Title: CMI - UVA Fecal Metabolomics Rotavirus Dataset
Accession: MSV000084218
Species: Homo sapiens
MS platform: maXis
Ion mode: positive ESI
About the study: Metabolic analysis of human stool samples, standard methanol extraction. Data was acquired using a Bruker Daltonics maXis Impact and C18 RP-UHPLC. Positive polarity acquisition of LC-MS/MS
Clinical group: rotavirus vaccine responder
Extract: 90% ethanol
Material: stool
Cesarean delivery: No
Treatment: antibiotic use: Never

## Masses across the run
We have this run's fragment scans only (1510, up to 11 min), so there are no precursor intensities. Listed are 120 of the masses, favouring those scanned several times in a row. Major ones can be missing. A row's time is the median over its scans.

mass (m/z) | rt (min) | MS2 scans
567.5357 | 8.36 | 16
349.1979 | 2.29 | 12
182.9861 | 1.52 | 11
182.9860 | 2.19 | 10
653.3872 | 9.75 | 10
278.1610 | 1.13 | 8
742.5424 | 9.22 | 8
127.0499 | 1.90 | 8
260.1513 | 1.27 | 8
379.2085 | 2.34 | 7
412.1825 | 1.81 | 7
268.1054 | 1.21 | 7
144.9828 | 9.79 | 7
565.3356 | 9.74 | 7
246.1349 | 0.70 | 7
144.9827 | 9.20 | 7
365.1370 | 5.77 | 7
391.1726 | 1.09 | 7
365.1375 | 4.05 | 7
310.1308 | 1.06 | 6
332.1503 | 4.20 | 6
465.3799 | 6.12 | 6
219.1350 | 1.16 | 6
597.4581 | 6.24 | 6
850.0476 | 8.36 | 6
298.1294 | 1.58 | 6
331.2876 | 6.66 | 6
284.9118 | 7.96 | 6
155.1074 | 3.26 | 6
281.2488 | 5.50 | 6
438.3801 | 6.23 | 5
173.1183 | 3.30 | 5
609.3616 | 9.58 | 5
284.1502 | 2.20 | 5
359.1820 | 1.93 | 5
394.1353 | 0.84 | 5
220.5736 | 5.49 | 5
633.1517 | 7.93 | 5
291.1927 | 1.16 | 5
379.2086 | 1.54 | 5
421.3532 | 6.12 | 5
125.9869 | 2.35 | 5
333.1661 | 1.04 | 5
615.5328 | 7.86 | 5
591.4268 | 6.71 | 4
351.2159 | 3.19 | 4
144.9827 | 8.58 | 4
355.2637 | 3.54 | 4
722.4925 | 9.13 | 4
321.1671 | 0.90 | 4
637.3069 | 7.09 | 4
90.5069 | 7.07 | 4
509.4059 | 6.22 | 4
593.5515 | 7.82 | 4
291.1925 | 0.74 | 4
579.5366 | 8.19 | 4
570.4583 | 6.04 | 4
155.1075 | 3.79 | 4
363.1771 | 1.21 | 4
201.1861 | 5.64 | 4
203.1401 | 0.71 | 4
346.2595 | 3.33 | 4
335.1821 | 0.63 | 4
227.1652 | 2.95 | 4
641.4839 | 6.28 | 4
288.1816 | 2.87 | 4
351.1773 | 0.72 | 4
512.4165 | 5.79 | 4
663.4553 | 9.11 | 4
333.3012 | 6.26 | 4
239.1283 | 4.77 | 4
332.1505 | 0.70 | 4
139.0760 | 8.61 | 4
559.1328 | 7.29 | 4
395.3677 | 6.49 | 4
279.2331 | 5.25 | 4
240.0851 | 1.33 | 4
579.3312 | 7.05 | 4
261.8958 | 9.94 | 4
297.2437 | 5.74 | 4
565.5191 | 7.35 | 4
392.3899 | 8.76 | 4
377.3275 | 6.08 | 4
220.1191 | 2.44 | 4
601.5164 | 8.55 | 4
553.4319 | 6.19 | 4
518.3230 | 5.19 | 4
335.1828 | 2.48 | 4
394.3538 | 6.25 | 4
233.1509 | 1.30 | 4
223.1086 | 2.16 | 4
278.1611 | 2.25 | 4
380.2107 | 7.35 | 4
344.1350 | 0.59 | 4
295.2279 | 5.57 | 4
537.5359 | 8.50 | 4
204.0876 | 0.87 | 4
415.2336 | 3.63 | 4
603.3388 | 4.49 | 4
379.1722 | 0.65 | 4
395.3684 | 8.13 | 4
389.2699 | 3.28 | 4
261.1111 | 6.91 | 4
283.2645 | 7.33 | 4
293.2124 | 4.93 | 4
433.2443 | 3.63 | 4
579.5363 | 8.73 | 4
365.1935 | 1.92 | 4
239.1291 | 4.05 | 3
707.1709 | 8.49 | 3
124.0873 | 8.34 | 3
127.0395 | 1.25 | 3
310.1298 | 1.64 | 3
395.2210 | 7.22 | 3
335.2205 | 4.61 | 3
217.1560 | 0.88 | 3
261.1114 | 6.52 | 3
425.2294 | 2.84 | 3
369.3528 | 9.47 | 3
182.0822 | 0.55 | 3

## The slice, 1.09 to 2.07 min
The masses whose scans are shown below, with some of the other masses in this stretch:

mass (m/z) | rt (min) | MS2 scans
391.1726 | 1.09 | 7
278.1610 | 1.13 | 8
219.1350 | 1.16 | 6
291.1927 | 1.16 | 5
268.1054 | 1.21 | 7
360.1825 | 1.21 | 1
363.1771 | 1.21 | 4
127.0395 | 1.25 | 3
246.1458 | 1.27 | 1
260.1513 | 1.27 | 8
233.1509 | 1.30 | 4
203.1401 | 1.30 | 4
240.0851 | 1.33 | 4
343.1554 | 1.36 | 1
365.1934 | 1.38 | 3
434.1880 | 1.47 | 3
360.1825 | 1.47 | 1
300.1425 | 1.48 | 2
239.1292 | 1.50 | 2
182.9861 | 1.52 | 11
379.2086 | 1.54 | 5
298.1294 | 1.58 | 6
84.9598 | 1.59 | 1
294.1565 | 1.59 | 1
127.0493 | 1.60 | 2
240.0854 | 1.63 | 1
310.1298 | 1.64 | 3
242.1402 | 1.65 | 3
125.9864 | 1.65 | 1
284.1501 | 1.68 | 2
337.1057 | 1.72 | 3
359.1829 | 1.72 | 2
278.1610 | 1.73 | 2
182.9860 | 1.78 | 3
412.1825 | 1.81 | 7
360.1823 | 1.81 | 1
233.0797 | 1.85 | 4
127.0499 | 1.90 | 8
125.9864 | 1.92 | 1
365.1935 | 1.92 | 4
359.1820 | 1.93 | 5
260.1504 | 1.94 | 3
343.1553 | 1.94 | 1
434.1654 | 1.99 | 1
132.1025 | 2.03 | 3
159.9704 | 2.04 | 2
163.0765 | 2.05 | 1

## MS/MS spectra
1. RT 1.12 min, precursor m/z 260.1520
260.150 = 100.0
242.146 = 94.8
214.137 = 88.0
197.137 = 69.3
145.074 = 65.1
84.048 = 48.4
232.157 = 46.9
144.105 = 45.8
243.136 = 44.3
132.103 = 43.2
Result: Composition C12H22NO5+; not identified further. A better scan would help confirm this. Some main peaks are unassigned, so the spectrum may be mixed.

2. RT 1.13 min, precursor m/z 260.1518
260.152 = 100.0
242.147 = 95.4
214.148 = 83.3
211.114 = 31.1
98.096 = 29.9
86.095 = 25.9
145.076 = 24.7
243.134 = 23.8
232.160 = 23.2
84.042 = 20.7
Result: Composition C12H22NO5+; not identified further. A better scan would help confirm this.

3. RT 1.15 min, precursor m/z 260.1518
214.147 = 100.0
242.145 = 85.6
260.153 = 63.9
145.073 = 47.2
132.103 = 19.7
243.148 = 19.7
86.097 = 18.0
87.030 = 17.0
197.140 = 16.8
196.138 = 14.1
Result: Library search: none. Formula: undetermined. Precursor loses CH2O2 to 214.147. By mass alone: 132.103 C6H14NO2+, 86.097 C5H12N+.

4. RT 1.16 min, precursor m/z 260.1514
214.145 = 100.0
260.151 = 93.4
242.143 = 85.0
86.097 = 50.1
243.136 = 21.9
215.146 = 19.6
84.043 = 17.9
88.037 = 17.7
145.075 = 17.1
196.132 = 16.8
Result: C12H22NO5+; most likely C12H21NO5 as [M+H]+. No structure assigned.

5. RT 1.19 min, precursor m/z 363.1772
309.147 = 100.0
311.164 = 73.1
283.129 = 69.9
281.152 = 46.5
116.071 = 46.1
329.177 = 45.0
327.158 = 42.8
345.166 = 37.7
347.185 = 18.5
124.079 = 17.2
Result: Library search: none. Formula: undetermined. Precursor loses H2O to 345.166. By mass alone: 116.071 C5H10NO2+.

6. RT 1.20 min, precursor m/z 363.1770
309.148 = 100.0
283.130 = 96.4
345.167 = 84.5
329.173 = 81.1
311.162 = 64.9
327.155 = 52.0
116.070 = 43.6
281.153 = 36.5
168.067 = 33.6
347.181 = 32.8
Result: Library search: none. Formula: undetermined. Precursor loses H2O to 345.167, 2 H2O to 327.155. By mass alone: 116.070 C5H10NO2+.

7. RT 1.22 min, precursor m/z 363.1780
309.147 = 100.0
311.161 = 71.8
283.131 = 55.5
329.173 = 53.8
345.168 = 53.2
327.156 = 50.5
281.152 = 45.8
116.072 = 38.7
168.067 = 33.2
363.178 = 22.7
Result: Tentative composition C20H27O6+.

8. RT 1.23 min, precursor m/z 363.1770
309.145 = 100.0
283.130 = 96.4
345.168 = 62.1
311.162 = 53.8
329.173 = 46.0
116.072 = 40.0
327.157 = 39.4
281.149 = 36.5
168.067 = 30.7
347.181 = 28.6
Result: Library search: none. Ranked ion formulas (unconfirmed): C15H27N2O8+ 0.73. Top candidate: [M+H]+ of C15H26N2O8. If C15H27N2O8+: assigned ions: 345.168 C15H25N2O7+, 327.157 C15H23N2O6+, 309.145 C15H21N2O5+, 283.130 C13H19N2O5+, 281.149 C14H21N2O4+, 168.067 C8H10NO3+, 116.072 C5H10NO2+. Precursor loses 3 H2O to 309.145.

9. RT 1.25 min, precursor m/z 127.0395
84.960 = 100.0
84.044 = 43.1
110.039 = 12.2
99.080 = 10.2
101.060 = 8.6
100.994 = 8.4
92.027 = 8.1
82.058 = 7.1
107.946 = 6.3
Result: Tentative composition C6H7O3+. Some main peaks are unassigned, so the spectrum may be mixed.

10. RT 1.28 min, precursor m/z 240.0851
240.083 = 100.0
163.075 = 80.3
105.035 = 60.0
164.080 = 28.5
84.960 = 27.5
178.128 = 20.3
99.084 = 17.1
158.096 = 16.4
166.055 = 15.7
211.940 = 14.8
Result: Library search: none. Formula: undetermined.

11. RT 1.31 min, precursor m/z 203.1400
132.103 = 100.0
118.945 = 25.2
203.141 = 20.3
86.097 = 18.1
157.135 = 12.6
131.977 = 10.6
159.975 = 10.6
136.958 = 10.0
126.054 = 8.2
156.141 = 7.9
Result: C9H19N2O3+; most likely C9H18N2O3 as [M+H]+. No structure assigned. Class: Carboxylic acids and derivatives.
Structure candidates for C9H18N2O3 [M+H]+, most likely first: Ala-Leu, CC(C)CC(NC(=O)C(C)N)C(=O)O: 0.26; Ala-Ile, CCC(C)C(NC(=O)C(C)N)C(=O)O: 0.18; none of these: 0.56
Peak formulas, by exact mass: 86.097: C5H12N+; 126.054: C6H8NO2+; 132.103: C6H14NO2+; 157.135: C8H17N2O+; 203.141: precursor

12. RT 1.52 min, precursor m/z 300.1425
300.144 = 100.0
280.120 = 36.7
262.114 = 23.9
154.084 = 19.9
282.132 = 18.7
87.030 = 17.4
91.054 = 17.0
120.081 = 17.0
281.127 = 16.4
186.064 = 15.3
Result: Composition C12H23NNaO6+; not identified further. This ion alone may not settle the call.

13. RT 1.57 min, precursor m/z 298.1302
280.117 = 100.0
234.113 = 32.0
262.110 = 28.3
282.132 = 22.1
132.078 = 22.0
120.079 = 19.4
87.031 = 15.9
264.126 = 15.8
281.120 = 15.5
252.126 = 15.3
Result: Composition C14H20NO6+; not identified further.
Peak formulas, by exact mass: 234.113: C13H16NO3+; 262.110: C14H16NO4+; 280.117: C14H18NO5+

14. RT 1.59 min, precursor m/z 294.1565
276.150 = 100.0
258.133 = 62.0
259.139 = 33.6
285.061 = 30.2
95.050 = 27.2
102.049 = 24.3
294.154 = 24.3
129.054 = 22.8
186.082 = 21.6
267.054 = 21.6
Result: Tentative composition C12H24NO7+. A better scan would help confirm this. Some main peaks are unassigned, so the spectrum may be mixed.

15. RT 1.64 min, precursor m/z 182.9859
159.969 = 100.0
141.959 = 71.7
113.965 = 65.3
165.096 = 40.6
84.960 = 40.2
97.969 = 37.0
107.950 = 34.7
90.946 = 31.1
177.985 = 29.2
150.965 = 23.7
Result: Reads as inorganic or metal-containing ion. A better scan would help confirm this.

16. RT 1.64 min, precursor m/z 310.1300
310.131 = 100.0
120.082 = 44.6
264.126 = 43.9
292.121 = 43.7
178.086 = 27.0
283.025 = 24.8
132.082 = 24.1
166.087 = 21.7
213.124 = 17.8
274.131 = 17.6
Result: Tentative composition C15H20NO6+.

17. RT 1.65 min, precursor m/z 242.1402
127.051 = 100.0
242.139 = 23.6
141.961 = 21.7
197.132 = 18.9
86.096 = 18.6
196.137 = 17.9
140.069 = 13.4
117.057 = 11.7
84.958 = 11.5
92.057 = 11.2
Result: Tentative composition C12H20NO4+. Some main peaks are unassigned, so the spectrum may be mixed.

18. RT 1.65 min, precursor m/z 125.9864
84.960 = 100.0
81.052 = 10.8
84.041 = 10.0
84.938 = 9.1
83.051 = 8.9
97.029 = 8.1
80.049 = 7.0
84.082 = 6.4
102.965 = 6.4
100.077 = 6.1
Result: Reads as inorganic or metal-containing ion.

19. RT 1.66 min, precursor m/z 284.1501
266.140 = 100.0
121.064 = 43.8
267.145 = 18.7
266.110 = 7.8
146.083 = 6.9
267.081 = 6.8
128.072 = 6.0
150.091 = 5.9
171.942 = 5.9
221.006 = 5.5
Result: C14H22NO5+; most likely C14H21NO5 as [M+H]+. No structure assigned.
Peak formulas, by exact mass: 121.064: C8H9O+; 128.072: C6H10NO2+; 146.083: C6H12NO3+; 150.091: C9H12NO+; 266.140: C14H20NO4+

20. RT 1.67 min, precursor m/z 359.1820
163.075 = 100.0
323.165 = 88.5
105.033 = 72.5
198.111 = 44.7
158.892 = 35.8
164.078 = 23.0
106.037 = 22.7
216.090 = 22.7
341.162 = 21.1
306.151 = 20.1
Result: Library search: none. Formula: undetermined.

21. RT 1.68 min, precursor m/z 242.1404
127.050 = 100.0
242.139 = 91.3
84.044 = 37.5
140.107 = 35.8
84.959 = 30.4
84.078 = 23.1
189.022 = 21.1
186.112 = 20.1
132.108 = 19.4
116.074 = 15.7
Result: Composition C12H20NO4+; not identified further. A better scan would help confirm this. Some main peaks are unassigned, so the spectrum may be mixed.

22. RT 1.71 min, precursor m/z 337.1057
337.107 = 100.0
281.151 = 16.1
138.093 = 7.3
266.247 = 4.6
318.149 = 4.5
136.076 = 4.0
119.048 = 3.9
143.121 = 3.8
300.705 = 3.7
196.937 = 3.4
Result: Composition C18H18NaO5+; not identified further. This ion alone may not settle the call.

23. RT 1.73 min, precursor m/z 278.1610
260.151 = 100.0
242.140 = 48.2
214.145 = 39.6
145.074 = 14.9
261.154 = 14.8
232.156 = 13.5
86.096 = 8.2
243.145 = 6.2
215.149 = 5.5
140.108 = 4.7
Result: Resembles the [M+H]+ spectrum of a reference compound (CC(C)CC(NC(C=O)C(O)C(O)C(O)CO)C(=O)O, m/z 294.1547); the precursor differs by -O. That gives C12H23NO6 ([M+H]+). The formula is firmer than the structure.
Peak formulas, by exact mass: 86.096: C5H12N+; 140.108: C8H14NO+; 214.145: C11H20NO3+; 232.156: C11H22NO4+; 242.140: C12H20NO4+; 260.151: C12H22NO5+

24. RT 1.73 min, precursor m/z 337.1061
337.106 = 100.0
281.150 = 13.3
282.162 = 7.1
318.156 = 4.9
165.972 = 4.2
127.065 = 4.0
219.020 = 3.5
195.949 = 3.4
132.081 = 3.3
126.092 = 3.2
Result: Tentative composition C18H18NaO5+. This ion alone may not settle the call.

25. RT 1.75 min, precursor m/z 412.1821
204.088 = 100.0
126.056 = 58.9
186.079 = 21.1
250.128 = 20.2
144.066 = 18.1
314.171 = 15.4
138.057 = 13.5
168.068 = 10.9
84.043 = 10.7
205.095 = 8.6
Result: C16H30NO11+; most likely C16H29NO11 as [M+H]+. No structure assigned. Class: Organooxygen compounds.
Structure candidates for C16H29NO11 [M+H]+, most likely first: CCOC1OC(CO)C(O)C(OC2OC(CO)C(O)C(O)C2NC(C)=O)C1O: 0.15; none of these: 0.85
Peak formulas, by exact mass: 126.056: C6H8NO2+; 144.066: C6H10NO3+; 204.088: C8H14NO5+; 250.128: C10H20NO6+

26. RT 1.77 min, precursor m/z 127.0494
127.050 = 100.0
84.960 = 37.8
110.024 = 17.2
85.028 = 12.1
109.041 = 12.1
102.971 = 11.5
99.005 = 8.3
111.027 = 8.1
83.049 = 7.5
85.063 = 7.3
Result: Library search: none. Formula: undetermined. By mass alone: 110.024 C5H4NO2+.

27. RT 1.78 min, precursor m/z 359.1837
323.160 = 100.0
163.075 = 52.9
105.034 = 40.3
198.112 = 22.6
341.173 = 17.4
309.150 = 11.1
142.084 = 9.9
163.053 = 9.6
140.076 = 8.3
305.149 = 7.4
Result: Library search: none. Formula: undetermined. Precursor loses H2O to 341.173, 2 H2O to 323.160.

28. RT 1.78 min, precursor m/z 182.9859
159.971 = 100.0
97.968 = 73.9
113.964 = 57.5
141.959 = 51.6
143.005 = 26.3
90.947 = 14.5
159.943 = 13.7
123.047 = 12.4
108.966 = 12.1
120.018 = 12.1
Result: Reads as inorganic or metal-containing ion. A better scan would help confirm this.

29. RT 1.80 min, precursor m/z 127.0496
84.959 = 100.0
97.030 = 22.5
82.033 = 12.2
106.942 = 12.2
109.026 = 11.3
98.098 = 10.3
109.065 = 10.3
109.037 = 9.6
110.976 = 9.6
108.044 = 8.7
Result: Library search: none. Formula: undetermined. By mass alone: 97.030 C5H5O2+.

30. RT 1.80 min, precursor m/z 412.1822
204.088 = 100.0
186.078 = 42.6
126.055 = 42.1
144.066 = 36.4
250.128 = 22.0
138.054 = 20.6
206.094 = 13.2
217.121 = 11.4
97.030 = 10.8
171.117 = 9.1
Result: C16H30NO11+; most likely C16H29NO11 as [M+H]+. No structure assigned. Class: Organooxygen compounds.
Structure candidates for C16H29NO11 [M+H]+, most likely first: CCOC1OC(CO)C(O)C(OC2OC(CO)C(O)C(O)C2O)C1NC(C)=O (in silico): 0.13; CCOC1OC(CO)C(O)C(OC2OC(CO)C(O)C(O)C2NC(C)=O)C1O: 0.10; none of these: 0.77
Peak formulas, by exact mass: 97.030: C5H5O2+; 126.055: C6H8NO2+; 144.066: C6H10NO3+; 171.117: C13H15+; 186.078: C8H12NO4+; 204.088: C8H14NO5+; 217.121: C14H17O2+; 250.128: C10H20NO6+

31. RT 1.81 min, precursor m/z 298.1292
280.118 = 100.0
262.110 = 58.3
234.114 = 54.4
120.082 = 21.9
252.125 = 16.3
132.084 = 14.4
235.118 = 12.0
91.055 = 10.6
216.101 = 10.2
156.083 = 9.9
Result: C14H20NO6+; most likely C14H19NO6 as [M+H]+. No structure assigned. Class: Carboxylic acids and derivatives.
Structure candidates for C14H19NO6 [M+H]+, most likely first: O=C(O)C(Cc1ccccc1)NCC1(O)OCC(O)C1O: 0.24; O=C(O)C(Cc1ccccc1)NCC(=O)C(O)C(O)CO: 0.19; none of these: 0.57
Peak formulas, by exact mass: 91.055: C7H7+; 120.082: C8H10N+; 234.114: C13H16NO3+; 252.125: C13H18NO4+; 262.110: C14H16NO4+; 280.118: C14H18NO5+

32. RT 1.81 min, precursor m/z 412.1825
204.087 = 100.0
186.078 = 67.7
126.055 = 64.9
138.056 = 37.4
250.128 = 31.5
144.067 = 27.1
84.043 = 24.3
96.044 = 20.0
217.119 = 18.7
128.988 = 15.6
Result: C16H30NO11+; most likely C16H29NO11 as [M+H]+. No structure assigned.
Structure candidates for C16H29NO11 [M+H]+, most likely first: CCOC1OC(CO)C(O)C(OC2OC(CO)C(O)C(O)C2O)C1NC(C)=O (in silico): 0.13; CCOC1OC(CO)C(OC2OC(CO)C(O)C(O)C2O)C(O)C1NC(C)=O (in silico): 0.03; CCOC1OC(CO)C(O)C(OC2OC(CO)C(O)C(O)C2NC(C)=O)C1O: 0.03; none of these: 0.81
Peak formulas, by exact mass: 96.044: C5H6NO+; 126.055: C6H8NO2+; 138.056: C7H8NO2+; 144.067: C6H10NO3+; 204.087: C8H14NO5+; 250.128: C10H20NO6+

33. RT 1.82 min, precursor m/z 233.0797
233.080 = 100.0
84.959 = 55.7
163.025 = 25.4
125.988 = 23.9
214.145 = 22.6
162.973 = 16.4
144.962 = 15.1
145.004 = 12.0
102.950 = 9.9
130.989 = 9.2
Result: Tentative composition C11H14NaO4+. A better scan would help confirm this. Some main peaks are unassigned, so the spectrum may be mixed.

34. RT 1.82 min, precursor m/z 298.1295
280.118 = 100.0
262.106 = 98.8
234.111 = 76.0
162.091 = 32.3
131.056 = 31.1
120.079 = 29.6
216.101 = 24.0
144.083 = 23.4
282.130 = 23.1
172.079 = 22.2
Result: C14H20NO6+; most likely C14H19NO6 as [M+H]+. No structure assigned.
Peak formulas, by exact mass: 162.091: C10H12NO+; 262.106: C14H16NO4+; 280.118: C14H18NO5+

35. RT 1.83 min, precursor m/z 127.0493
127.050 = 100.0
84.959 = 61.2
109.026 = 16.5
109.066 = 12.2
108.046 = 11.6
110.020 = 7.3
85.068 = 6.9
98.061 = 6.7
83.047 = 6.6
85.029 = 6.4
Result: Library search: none. Formula: undetermined. By mass alone: 85.029 C4H5O2+.

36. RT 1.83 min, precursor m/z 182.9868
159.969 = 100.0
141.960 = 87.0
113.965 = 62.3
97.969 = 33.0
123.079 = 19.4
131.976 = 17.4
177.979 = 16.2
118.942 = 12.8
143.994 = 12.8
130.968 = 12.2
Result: Reads as inorganic or metal-containing ion.

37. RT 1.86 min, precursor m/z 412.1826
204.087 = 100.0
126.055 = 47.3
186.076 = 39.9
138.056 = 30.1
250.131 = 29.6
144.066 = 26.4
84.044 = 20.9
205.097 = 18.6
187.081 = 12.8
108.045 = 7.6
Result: C16H30NO11+; most likely C16H29NO11 as [M+H]+. No structure assigned. Class: Organooxygen compounds.
Structure candidates for C16H29NO11 [M+H]+, most likely first: CCOC1OC(CO)C(O)C(OC2OC(CO)C(O)C(O)C2O)C1NC(C)=O (in silico): 0.16; CCOC1OC(CO)C(O)C(OC2OC(CO)C(O)C(O)C2NC(C)=O)C1O: 0.03; none of these: 0.81
Peak formulas, by exact mass: 84.044: C4H6NO+; 108.045: C6H6NO+; 126.055: C6H8NO2+; 138.056: C7H8NO2+; 144.066: C6H10NO3+; 186.076: C8H12NO4+; 204.087: C8H14NO5+; 250.131: C10H20NO6+

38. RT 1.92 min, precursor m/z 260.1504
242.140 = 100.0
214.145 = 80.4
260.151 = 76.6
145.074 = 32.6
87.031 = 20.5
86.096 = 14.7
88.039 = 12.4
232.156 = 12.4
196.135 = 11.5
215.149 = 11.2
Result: Composition C12H22NO5+; not identified further. Class: Carboxylic acids and derivatives.
Peak formulas, by exact mass: 86.096: C5H12N+; 88.039: C3H6NO2+; 196.135: C11H18NO2+; 214.145: C11H20NO3+; 232.156: C11H22NO4+; 242.140: C12H20NO4+; 260.151: precursor

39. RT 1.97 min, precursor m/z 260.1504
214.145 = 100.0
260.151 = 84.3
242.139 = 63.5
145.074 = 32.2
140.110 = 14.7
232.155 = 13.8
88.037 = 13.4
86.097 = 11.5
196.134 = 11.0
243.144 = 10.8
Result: Composition C12H22NO5+; not identified further.
Peak formulas, by exact mass: 86.097: C5H12N+; 196.134: C11H18NO2+; 214.145: C11H20NO3+; 232.155: C11H22NO4+; 242.139: C12H20NO4+; 260.151: precursor

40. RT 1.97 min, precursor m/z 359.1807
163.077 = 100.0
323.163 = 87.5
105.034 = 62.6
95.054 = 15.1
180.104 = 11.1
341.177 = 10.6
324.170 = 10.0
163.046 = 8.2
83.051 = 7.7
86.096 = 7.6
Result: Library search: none. Formula: undetermined. By mass alone: 86.096 C5H12N+.

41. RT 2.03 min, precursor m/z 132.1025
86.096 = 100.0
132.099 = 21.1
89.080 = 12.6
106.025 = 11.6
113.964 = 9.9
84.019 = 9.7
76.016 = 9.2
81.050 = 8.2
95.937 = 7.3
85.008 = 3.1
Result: C6H14NO2+; most likely C6H13NO2 as [M+H]+. No structure assigned.
Structure candidates for C6H13NO2 [M+H]+, most likely first: Isoleucine, CCC(C)C(N)C(=O)O: 0.18; Leucine, CC(C)CC(N)C(=O)O: 0.04; none of these: 0.78
Peak formulas, by exact mass: 86.096: C5H12N+

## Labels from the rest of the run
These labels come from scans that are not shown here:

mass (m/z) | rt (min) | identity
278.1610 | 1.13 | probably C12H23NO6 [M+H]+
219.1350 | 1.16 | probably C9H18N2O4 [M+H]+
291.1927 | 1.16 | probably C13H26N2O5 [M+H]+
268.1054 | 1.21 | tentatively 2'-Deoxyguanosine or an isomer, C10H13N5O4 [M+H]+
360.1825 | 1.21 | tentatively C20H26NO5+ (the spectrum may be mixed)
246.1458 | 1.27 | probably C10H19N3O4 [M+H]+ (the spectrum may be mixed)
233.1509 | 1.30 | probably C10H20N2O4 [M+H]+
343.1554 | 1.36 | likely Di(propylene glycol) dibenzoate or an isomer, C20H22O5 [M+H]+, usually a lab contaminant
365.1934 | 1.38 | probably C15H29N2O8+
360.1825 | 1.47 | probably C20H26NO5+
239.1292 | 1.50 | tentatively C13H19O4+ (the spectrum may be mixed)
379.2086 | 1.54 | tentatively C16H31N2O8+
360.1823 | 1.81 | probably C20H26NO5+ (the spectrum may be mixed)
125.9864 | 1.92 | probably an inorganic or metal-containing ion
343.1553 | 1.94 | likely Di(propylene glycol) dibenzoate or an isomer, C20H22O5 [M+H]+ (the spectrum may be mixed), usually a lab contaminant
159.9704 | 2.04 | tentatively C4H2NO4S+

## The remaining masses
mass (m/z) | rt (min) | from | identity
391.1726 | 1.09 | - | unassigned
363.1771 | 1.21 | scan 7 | tentatively C20H27O6+
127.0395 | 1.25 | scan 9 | tentatively C6H7O3+ (the spectrum may be mixed)
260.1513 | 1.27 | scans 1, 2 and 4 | probably C12H21NO5 [M+H]+
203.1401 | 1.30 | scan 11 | probably C9H18N2O3 [M+H]+
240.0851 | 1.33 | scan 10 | unassigned
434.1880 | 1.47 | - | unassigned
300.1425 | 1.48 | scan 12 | probably C12H23NNaO6+
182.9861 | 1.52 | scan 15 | probably an inorganic or metal-containing ion
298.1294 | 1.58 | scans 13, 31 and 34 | probably C14H19NO6 [M+H]+
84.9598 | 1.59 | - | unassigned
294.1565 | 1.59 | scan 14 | tentatively C12H24NO7+ (the spectrum may be mixed)
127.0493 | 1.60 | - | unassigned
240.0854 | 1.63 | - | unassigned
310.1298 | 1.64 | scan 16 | tentatively C15H20NO6+
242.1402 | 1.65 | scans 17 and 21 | tentatively C12H20NO4+ (the spectrum may be mixed)
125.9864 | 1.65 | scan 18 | probably an inorganic or metal-containing ion
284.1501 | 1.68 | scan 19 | probably C14H21NO5 [M+H]+
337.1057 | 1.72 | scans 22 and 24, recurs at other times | probably C18H18NaO5+ (perhaps background, or a peak's tail)
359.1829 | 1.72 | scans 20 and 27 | unassigned
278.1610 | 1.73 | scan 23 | probably C12H23NO6 [M+H]+
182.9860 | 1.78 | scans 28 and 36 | probably an inorganic or metal-containing ion
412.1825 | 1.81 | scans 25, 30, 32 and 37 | probably C16H29NO11 [M+H]+
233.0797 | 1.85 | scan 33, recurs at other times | tentatively C11H14NaO4+ (the spectrum may be mixed) (perhaps background, or a peak's tail)
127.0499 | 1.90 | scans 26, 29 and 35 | unassigned
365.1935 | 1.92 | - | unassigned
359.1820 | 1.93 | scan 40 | unassigned
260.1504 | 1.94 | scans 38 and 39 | C12H22NO5+
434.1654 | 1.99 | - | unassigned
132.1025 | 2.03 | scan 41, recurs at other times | probably C6H13NO2 [M+H]+ (perhaps background, or a peak's tail)
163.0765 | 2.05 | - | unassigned